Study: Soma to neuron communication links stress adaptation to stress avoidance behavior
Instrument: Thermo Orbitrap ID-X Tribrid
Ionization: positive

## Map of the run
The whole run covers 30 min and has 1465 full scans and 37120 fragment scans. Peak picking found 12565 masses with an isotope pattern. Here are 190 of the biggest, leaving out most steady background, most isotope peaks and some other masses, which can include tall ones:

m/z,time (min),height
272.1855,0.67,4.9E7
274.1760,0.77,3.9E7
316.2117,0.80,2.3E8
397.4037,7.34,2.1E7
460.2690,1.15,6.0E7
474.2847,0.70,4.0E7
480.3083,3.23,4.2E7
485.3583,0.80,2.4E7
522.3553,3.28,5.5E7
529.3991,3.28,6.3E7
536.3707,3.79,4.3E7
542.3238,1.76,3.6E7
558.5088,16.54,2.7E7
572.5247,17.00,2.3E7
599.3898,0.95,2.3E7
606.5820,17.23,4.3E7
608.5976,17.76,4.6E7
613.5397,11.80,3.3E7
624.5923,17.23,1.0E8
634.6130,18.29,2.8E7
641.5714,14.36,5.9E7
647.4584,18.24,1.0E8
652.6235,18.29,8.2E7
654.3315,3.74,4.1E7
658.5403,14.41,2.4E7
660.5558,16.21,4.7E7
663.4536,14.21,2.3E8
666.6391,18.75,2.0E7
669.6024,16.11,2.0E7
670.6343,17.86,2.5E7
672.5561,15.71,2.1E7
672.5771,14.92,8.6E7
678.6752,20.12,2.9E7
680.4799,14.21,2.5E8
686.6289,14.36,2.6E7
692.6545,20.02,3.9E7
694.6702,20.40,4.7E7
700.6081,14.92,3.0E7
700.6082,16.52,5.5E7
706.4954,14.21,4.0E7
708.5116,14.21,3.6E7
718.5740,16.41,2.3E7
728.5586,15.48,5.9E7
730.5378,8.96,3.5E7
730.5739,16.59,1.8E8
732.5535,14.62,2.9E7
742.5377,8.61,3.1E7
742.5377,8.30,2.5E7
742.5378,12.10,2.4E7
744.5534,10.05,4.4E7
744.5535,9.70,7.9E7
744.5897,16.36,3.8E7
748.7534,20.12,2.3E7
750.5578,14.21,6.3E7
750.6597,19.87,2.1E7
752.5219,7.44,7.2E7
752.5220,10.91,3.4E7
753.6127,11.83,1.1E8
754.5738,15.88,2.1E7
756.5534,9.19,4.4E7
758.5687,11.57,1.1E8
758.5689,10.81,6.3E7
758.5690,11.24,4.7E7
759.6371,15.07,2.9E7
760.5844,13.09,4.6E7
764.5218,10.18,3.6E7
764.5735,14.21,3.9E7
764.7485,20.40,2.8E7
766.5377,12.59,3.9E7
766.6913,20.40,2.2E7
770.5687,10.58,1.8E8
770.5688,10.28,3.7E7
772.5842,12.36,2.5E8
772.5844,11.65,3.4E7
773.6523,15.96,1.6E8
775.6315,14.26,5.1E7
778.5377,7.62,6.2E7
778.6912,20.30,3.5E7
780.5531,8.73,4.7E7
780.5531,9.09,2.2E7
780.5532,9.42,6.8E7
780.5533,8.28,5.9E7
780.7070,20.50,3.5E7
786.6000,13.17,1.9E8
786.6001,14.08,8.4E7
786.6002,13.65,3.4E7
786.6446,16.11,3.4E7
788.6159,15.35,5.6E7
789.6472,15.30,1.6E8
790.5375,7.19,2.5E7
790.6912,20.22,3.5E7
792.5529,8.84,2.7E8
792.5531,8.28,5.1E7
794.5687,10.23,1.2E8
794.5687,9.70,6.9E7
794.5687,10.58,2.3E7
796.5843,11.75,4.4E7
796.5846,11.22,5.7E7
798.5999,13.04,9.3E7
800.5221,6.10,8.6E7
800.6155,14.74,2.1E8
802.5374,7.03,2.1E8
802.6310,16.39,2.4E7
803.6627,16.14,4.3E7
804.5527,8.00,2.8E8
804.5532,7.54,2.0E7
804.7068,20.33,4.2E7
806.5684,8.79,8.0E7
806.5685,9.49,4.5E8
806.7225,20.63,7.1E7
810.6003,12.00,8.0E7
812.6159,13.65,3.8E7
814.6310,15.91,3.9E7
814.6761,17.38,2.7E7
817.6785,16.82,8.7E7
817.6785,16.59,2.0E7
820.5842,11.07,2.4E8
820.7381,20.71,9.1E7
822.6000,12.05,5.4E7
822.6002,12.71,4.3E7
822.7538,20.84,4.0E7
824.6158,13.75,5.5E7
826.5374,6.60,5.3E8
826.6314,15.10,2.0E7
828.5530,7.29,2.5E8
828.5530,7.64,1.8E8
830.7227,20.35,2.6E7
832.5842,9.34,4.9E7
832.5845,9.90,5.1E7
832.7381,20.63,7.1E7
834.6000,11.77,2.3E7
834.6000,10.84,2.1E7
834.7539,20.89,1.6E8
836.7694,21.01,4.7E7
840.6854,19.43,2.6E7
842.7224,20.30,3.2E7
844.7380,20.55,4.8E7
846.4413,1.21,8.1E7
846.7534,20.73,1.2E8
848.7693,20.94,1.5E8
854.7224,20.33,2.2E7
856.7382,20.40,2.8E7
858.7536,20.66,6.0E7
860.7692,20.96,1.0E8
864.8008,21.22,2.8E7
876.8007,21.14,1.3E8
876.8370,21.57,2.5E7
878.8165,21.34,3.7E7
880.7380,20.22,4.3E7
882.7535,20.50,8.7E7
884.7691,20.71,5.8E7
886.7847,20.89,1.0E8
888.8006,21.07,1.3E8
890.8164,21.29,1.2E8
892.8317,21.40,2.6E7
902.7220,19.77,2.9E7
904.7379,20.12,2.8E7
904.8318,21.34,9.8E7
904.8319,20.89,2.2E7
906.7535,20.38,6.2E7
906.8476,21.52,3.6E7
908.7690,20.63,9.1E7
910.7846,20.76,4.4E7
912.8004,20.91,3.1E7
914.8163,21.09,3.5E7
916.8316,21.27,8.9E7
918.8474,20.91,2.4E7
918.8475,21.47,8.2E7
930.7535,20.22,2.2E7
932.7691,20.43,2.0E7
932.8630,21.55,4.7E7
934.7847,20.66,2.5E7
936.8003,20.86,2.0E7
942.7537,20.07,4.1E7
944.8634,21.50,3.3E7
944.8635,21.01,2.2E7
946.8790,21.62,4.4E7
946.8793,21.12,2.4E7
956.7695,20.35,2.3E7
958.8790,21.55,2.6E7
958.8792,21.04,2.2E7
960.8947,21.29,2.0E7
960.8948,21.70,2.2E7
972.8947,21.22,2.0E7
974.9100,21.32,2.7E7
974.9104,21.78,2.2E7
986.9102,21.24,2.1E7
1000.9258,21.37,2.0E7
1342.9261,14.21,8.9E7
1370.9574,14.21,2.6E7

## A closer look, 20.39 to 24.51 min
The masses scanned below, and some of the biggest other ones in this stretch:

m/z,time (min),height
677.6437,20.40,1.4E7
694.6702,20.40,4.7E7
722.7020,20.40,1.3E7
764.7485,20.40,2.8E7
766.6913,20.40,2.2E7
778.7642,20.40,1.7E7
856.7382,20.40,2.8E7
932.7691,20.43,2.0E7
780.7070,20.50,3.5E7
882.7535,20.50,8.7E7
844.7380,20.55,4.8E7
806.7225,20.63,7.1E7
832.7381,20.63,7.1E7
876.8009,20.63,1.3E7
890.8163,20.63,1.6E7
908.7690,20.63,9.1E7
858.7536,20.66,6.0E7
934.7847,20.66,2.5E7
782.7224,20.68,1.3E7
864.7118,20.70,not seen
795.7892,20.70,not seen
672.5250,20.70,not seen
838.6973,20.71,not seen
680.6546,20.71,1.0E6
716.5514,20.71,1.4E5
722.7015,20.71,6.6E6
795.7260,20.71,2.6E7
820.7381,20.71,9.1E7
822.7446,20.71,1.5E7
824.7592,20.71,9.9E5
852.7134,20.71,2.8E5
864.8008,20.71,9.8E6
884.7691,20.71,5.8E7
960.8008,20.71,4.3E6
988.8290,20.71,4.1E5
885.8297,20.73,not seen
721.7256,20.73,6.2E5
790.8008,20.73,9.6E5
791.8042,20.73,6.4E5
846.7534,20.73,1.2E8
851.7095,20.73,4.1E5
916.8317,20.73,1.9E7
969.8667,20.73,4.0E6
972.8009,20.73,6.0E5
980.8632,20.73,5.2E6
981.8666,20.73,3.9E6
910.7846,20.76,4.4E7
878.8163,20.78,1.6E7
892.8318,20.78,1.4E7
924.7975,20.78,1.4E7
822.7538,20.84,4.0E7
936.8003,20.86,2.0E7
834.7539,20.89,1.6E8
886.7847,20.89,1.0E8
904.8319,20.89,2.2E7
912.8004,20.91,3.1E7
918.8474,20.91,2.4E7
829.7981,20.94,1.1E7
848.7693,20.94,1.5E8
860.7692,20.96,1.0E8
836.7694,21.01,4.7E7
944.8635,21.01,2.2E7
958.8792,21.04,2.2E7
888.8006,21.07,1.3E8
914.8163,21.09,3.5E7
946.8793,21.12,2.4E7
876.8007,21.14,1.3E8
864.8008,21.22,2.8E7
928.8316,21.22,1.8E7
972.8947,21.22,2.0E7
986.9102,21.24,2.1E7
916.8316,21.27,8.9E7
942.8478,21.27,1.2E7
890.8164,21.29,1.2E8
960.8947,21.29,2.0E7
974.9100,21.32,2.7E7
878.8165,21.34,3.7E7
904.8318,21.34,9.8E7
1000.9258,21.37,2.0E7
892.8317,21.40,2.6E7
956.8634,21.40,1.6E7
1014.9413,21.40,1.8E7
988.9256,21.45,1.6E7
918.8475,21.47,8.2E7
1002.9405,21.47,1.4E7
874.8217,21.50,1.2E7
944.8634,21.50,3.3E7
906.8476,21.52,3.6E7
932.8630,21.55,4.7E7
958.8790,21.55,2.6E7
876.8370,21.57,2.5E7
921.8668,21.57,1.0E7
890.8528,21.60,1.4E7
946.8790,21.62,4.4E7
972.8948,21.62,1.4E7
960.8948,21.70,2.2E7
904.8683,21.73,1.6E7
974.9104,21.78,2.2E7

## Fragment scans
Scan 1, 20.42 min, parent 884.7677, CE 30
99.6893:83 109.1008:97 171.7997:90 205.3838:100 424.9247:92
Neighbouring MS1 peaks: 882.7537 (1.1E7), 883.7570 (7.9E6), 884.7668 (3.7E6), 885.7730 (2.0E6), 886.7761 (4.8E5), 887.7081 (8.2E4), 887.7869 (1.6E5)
Ion formula probably C56H102NO6+. This scan alone may not settle the call. Some main peaks are unassigned, so the spectrum may be mixed.

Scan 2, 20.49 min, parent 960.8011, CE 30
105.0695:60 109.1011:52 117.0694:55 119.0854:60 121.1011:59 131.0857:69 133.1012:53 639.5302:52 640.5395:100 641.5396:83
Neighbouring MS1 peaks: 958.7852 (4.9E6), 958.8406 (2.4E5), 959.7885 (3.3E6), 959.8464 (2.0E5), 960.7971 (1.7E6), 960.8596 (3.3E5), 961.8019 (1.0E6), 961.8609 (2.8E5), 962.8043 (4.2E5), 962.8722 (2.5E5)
Assigned ions: 133.1012 C10H13+, 131.0857 C10H11+, 121.1011 C9H13+, 119.0854 C9H11+, 117.0694 C9H9+, 105.0695 C8H9+. Ion formula C62H106NO6+; adduct and structure open. Confidence 1.00. Likely class: Glycerolipids.

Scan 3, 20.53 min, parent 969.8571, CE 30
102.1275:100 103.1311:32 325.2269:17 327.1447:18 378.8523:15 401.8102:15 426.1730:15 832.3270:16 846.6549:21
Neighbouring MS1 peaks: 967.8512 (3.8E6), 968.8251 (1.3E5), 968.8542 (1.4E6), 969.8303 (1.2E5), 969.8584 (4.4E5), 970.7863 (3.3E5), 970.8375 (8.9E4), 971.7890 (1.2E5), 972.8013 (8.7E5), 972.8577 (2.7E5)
Ion formula probably C61H113N2O6+. Another ion of the same compound would help confirm this.

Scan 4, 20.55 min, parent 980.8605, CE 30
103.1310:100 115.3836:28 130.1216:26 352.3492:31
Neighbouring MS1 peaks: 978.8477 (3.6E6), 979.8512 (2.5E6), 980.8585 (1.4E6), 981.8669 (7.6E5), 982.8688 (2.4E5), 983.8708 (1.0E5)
Ion formula probably C63H114NO6+. This scan alone may not settle the call. Some main peaks are unassigned, so the spectrum may be mixed.

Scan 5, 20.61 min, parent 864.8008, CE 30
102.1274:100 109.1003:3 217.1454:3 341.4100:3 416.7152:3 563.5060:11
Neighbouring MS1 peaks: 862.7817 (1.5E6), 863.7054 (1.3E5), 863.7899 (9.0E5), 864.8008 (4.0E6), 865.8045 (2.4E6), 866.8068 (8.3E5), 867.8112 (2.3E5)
Ion formula probably C54H106NO6+. Confidence 0.66.

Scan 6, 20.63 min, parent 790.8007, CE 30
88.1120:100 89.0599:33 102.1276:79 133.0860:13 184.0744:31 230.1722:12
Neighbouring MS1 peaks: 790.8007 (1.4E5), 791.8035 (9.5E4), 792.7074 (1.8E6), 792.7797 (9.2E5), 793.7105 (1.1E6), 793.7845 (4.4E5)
Fragments with one fitting formula: 133.0860 C6H13O3+, 102.1276 C6H16N+, 89.0599 C4H9O2+, 88.1120 C5H14N+.

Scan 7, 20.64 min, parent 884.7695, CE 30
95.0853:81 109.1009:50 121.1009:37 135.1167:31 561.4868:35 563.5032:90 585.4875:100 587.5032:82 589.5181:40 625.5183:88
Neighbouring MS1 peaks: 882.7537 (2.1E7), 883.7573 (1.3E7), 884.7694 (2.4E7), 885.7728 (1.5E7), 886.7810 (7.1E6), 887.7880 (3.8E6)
Assigned product ions: 585.4875 C38H65O4+, 563.5032 C36H67O4+. [M+NH4]+ of TG 53:5, C56H98O6 (rule-based lipid annotation). Sum composition; the individual chains are not resolved.

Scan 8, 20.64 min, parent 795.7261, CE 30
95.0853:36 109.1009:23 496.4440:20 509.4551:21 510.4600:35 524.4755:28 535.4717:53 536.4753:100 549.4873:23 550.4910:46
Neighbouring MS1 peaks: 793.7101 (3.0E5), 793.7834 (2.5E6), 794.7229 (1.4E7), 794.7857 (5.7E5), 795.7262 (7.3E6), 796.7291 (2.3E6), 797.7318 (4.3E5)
Ion formula C49H96NO6+; adduct and structure open. What was isolated is the M+1 isotope of that ion.

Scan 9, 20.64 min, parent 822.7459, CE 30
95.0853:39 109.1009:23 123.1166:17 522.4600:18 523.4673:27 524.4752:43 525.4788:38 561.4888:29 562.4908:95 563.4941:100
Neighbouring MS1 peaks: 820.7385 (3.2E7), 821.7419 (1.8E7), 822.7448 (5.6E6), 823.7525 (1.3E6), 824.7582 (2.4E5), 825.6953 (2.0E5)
Ion formula probably C51H98NO6+. What was isolated is the M+2 isotope of that ion.

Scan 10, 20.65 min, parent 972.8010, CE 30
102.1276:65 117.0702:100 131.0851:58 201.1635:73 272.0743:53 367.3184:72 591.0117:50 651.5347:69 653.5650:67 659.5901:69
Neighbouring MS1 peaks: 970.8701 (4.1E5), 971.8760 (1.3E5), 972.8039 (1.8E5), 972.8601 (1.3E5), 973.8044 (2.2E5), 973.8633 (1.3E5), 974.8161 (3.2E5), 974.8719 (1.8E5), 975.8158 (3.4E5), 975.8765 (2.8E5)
Peaks explained: 653.5650 C47H73O+, 651.5347 C43H71O4+, 201.1635 C15H21+, 131.0851 C10H11+, 117.0702 C9H9+. Ion formula C63H106NO6+; adduct and structure open. Confidence 0.90.

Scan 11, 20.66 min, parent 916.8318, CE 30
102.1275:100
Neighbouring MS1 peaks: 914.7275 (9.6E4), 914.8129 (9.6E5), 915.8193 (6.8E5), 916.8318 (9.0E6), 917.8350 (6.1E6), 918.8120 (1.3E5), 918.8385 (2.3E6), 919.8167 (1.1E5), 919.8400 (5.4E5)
Ion formula probably C58H110NO6+. Confidence 0.68.

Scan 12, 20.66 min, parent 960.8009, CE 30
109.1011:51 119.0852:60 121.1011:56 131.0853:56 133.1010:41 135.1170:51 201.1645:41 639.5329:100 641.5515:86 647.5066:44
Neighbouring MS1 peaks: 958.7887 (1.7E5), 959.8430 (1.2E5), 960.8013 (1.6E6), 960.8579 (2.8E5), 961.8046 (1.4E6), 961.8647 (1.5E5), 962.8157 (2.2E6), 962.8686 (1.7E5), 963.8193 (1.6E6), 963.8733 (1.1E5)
Peaks explained: 639.5329 C42H71O4+, 119.0852 C9H11+. Ion formula C62H106NO6+; adduct and structure open. Confidence 1.00.

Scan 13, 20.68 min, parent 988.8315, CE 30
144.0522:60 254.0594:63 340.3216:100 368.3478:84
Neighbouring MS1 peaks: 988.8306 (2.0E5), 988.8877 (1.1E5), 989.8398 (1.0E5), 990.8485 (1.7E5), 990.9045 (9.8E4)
Ion formula probably C62H111NNaO6+. Another ion of the same compound would help confirm this.

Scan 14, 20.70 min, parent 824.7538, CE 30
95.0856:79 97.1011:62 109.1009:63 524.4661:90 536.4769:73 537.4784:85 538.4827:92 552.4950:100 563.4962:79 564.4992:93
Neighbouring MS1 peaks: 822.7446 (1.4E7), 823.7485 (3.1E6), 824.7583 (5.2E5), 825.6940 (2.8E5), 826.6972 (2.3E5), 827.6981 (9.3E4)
Fragments with one fitting formula: 109.1009 C8H13+, 97.1011 C7H13+, 95.0856 C7H11+.

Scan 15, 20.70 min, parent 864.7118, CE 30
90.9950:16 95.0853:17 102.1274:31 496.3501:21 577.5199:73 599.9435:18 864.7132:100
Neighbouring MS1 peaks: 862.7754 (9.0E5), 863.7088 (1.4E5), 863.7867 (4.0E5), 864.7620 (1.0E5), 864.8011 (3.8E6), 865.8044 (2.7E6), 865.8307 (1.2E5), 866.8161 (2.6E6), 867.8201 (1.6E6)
Fragments with one fitting formula: 102.1274 C6H16N+, 95.0853 C7H11+.

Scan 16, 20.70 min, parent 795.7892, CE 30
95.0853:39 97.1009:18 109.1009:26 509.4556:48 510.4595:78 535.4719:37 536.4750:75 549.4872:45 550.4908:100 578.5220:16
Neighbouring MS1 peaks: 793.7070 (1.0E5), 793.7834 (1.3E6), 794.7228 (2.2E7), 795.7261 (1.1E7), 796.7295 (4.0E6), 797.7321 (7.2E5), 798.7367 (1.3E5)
Fragments with one fitting formula: 109.1009 C8H13+, 97.1009 C7H13+, 95.0853 C7H11+.

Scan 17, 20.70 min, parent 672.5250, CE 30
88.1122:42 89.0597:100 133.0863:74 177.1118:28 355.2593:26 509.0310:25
Assigned product ions: 177.1118 C8H17O4+, 133.0863 C6H13O3+, 89.0597 C4H9O2+. Ion formula C34H74NO11+; adduct and structure open. Confidence 0.99. Likely class: Organooxygen compounds.

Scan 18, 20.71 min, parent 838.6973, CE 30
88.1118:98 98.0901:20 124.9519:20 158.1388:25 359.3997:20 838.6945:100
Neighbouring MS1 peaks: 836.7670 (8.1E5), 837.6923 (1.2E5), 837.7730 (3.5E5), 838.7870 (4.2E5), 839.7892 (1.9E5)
Ion formula probably C52H94NaO6+. What was isolated is the M+1 isotope of that ion.

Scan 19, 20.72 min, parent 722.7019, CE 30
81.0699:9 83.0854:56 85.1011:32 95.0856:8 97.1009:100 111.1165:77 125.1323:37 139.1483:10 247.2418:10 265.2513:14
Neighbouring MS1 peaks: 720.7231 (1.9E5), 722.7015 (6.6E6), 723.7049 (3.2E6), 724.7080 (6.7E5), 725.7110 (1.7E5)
Fragment formulas: 111.1165 C8H15+, 97.1009 C7H13+. Ion formula probably C46H92NO4+. Confidence 0.85.

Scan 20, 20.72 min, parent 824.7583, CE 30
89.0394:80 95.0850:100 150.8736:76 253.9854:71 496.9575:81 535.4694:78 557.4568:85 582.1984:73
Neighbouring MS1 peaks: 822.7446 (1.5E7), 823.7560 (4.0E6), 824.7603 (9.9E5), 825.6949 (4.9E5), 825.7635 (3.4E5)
Ion formula probably C51H100NO6+. What was isolated is the M+2 isotope of that ion.

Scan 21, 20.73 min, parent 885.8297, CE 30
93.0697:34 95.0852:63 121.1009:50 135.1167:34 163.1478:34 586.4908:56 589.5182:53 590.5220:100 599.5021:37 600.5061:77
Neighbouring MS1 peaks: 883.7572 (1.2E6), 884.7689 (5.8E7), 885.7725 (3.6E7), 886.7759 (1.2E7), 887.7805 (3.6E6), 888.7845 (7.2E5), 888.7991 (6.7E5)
Fragments with one fitting formula: 163.1478 C12H19+, 135.1167 C10H15+, 121.1009 C9H13+, 95.0852 C7H11+, 93.0697 C7H9+.

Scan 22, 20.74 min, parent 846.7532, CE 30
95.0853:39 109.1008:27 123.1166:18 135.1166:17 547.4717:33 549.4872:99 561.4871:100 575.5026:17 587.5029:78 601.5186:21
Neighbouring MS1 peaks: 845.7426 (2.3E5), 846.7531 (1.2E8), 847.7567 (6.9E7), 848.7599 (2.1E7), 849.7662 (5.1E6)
Peaks explained: 561.4871 C36H65O4+, 549.4872 C35H65O4+. [M+NH4]+ of TG 50:3, C53H96O6 (rule-based lipid annotation). Sum composition; the individual chains are not resolved.

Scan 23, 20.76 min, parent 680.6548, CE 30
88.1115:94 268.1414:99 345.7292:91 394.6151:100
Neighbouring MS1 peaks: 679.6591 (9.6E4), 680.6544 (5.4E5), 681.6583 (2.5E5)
Ion formula probably C43H86NO4+.

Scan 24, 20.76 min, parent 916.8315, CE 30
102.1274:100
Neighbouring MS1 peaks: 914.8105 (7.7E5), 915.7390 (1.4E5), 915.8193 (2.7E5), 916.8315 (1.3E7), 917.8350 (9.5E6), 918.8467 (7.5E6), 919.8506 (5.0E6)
Ion formula probably C58H110NO6+. Confidence 0.71.

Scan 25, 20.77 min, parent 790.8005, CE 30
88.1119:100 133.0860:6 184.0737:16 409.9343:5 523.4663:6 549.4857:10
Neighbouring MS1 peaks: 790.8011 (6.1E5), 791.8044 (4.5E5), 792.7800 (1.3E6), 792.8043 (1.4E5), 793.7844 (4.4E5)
Fragments with one fitting formula: 133.0860 C6H13O3+, 88.1119 C5H14N+.

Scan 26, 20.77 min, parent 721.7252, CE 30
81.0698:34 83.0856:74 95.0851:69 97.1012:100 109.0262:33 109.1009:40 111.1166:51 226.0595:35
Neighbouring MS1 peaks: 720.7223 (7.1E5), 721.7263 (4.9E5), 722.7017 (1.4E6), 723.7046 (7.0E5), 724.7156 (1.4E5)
Ion formula probably C47H94NO3+. What was isolated is the M+1 isotope of that ion. Confidence 0.84.

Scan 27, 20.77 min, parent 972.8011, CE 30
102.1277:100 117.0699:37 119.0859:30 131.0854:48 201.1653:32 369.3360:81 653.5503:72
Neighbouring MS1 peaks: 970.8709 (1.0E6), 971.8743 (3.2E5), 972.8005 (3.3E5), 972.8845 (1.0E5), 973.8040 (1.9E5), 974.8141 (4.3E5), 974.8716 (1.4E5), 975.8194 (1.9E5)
Peaks explained: 653.5503 C43H73O4+, 369.3360 C23H45O3+, 131.0854 C10H11+. Ion formula probably C63H106NO6+. Confidence 0.89. Likely class: Glycerolipids.

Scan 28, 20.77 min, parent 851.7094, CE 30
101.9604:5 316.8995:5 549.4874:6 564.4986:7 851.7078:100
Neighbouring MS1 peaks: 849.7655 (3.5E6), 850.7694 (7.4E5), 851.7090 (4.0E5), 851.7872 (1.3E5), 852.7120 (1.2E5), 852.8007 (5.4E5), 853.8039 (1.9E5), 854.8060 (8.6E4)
Comes out with scan 22, and together they fit one molecule, C53H96O6, as [M+NH4]+ there and [M+Na]+ here. So this ion is probably C53H96NaO6+.

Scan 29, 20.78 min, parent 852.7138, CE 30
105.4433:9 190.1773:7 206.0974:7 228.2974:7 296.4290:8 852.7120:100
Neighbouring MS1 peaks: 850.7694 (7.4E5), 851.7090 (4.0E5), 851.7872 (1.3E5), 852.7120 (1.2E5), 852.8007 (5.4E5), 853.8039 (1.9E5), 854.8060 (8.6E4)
Ion formula probably C53H96NaO6+. What was isolated is the M+1 isotope of that ion. The spectrum may be mixed.

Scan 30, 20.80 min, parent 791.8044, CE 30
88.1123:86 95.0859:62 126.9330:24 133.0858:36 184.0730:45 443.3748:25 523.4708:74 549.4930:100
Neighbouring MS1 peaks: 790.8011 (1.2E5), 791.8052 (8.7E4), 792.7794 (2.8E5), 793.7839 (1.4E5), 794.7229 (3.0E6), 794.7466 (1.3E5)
Fragments with one fitting formula: 133.0858 C6H13O3+, 88.1123 C5H14N+.

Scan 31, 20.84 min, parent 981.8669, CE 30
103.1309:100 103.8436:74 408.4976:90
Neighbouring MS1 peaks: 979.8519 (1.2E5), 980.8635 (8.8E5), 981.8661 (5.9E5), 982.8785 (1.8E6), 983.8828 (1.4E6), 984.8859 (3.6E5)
Ion formula probably C63H114NO6+. What was isolated is the M+1 isotope of that ion.

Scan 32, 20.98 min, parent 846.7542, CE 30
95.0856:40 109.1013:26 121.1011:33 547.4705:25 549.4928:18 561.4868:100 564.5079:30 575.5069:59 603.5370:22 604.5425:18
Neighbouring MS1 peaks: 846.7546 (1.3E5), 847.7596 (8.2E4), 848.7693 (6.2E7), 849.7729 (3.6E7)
Peaks explained: 561.4868 C36H65O4+, 95.0856 C7H11+. Ion C53H100NO6+, likely [M+NH4]+ of C53H96O6; structure open. Confidence 0.97. Likely class: Glycerolipids.

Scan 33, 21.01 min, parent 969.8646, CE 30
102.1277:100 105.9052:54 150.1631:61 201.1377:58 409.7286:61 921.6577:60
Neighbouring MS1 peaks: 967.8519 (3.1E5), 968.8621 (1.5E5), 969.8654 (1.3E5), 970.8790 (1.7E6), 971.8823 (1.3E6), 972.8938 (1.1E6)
Ion formula probably C62H114NO6+. What was isolated is the M+1 isotope of that ion.

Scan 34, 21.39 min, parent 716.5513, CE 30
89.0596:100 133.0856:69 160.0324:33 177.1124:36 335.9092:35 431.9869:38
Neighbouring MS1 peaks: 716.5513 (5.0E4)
Peaks explained: 177.1124 C8H17O4+, 133.0856 C6H13O3+, 89.0596 C4H9O2+. Tentatively CCCCCCCCCCCCCCOCCOCCOCCOCCOCCOCCOCCOCCOCCOCCOCCO or a related isomer (C36H74O12, [M+NH4]+). Confidence 0.57.

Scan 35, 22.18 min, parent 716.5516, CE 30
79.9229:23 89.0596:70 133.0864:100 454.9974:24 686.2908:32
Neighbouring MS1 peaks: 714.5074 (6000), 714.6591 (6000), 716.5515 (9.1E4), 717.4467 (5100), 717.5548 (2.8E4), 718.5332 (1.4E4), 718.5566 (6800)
Assigned product ions: 133.0864 C6H13O3+, 89.0596 C4H9O2+. Tentatively CCCCCCCCCCCCCCOCCOCCOCCOCCOCCOCCOCCOCCOCCOCCOCCO or a related isomer (C36H74O12, [M+NH4]+). Confidence 0.51.

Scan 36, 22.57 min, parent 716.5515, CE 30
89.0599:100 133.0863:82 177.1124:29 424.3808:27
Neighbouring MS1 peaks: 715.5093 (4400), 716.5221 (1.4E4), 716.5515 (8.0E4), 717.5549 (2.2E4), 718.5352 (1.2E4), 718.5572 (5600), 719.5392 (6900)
Assigned ions: 177.1124 C8H17O4+, 133.0863 C6H13O3+, 89.0599 C4H9O2+. Tentatively CCCCCCCCCCCCCCOCCOCCOCCOCCOCCOCCOCCOCCOCCOCCOCCO or a related isomer (C36H74O12, [M+NH4]+). Confidence 0.54.

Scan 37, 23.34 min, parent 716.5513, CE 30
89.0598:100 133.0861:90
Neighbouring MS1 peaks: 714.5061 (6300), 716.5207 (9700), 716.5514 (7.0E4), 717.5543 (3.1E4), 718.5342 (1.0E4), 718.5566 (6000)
Fragments: 133.0861 C6H13O3+, 89.0598 C4H9O2+. Ion C36H78NO12+, likely [M+NH4]+ of C36H74O12; structure open. Confidence 0.70.

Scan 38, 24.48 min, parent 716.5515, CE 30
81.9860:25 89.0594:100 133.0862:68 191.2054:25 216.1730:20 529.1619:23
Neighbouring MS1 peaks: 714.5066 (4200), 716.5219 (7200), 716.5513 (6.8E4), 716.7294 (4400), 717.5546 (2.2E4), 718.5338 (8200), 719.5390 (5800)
Peaks explained: 133.0862 C6H13O3+, 89.0594 C4H9O2+. Ion formula probably C36H78NO12+. Confidence 0.63.

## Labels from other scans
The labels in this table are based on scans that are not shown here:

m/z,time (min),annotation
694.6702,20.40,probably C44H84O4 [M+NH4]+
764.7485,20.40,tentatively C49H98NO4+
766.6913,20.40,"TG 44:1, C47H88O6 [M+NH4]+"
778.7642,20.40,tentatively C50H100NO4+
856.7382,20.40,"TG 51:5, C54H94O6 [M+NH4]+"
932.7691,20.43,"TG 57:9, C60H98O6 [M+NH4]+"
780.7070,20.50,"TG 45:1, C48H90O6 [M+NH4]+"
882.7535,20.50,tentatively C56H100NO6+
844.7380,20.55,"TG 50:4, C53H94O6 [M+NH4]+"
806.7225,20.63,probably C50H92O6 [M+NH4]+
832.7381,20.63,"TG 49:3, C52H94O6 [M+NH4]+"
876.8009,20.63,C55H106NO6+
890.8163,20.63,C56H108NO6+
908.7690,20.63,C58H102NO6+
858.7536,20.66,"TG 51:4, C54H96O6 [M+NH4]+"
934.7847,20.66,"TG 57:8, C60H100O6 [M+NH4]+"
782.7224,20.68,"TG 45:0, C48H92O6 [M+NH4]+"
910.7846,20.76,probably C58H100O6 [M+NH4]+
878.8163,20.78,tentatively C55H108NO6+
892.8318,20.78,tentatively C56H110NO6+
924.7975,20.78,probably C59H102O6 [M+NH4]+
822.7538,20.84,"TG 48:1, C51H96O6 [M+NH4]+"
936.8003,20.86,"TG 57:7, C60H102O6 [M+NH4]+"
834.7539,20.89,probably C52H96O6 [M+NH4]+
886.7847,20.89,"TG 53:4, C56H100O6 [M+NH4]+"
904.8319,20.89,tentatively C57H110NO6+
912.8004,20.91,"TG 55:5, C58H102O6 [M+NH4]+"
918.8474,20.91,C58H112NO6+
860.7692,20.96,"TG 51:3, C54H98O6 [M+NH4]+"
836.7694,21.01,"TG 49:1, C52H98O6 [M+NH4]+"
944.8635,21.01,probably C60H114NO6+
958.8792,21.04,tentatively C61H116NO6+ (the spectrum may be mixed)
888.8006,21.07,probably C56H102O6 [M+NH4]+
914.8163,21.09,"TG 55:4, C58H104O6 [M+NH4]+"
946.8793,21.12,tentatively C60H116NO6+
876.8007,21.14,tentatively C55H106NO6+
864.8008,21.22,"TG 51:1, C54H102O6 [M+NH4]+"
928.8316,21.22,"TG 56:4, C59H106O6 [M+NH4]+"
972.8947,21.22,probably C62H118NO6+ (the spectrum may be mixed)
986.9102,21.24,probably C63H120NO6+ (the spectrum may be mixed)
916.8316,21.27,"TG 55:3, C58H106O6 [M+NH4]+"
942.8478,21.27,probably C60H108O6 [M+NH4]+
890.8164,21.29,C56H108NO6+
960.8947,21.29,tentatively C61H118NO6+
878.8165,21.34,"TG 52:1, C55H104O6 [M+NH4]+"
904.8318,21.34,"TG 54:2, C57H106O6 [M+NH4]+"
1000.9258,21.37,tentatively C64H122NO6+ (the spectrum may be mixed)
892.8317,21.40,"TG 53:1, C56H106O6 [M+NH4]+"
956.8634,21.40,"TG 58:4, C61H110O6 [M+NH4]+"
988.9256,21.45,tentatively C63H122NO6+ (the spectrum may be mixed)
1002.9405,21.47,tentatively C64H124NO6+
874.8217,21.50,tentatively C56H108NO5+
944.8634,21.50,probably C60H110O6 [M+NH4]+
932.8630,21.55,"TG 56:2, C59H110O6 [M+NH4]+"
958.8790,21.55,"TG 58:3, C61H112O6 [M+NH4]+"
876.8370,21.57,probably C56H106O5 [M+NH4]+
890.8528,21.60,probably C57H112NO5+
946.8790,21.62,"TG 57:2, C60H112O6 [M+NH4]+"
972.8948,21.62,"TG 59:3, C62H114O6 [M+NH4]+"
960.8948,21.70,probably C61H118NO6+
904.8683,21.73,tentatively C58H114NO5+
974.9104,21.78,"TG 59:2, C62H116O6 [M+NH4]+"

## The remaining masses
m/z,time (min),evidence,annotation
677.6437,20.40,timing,probably [M+H]+ of the molecule that gives 694.6702 (C44H84O4)
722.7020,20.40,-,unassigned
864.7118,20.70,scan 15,unassigned
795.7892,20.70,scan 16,unassigned
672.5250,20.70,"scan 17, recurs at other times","C34H74NO11+ (not in the survey scan, so doubtful) (perhaps background, or a peak's tail)"
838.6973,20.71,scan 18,"perhaps an isotope peak of C52H94NaO6+ (not in the survey scan, so doubtful)"
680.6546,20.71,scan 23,tentatively C43H86NO4+
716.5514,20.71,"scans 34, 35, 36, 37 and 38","tentatively CCCCCCCCCCCCCCOCCOCCOCCOCCOCCOCCOCCOCCOCCOCCOCCO or an isomer, C36H74O12 [M+NH4]+, usually a lab contaminant"
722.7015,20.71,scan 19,tentatively C46H92NO4+
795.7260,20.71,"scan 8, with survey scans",probably an isotope peak of 794.7225
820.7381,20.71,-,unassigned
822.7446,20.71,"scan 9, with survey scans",probably an isotope peak of 820.7381
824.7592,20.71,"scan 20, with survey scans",probably an isotope peak of 820.7381
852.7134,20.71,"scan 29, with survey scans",probably an isotope peak of 851.7095
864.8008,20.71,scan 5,tentatively C54H106NO6+
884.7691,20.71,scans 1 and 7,"TG 53:5, C56H98O6 [M+NH4]+"
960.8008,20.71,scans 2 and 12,C62H106NO6+
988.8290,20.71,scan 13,tentatively C62H111NNaO6+
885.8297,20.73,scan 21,unassigned
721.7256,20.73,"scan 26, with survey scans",probably an isotope peak of 720.7225
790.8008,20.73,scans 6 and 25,unassigned
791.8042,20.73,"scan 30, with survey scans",probably an isotope peak of 790.8008
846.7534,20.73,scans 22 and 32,"TG 50:3, C53H96O6 [M+NH4]+"
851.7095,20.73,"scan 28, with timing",probably [M+Na]+ of the molecule that gives 846.7534 (TG 50:3)
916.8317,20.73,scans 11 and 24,tentatively C58H110NO6+
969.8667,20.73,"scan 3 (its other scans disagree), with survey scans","probably an isotope peak of 968.8632, and not the ion that its scan alone suggests"
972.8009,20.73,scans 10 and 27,C63H106NO6+
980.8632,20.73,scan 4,tentatively C63H114NO6+ (the spectrum may be mixed)
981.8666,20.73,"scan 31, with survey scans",probably an isotope peak of 980.8632
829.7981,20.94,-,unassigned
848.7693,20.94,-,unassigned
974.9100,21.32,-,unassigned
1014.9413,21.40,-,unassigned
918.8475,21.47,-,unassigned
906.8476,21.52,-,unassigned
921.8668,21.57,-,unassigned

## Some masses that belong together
- At 20.40 min, 2 masses probably come from one molecule, C44H84O4: 694.6702 [M+NH4]+ and 677.6437 [M+H]+.
- At 20.73 min, 2 masses probably come from one molecule, TG 50:3 (C53H96O6): 846.7534 [M+NH4]+ and 851.7095 [M+Na]+.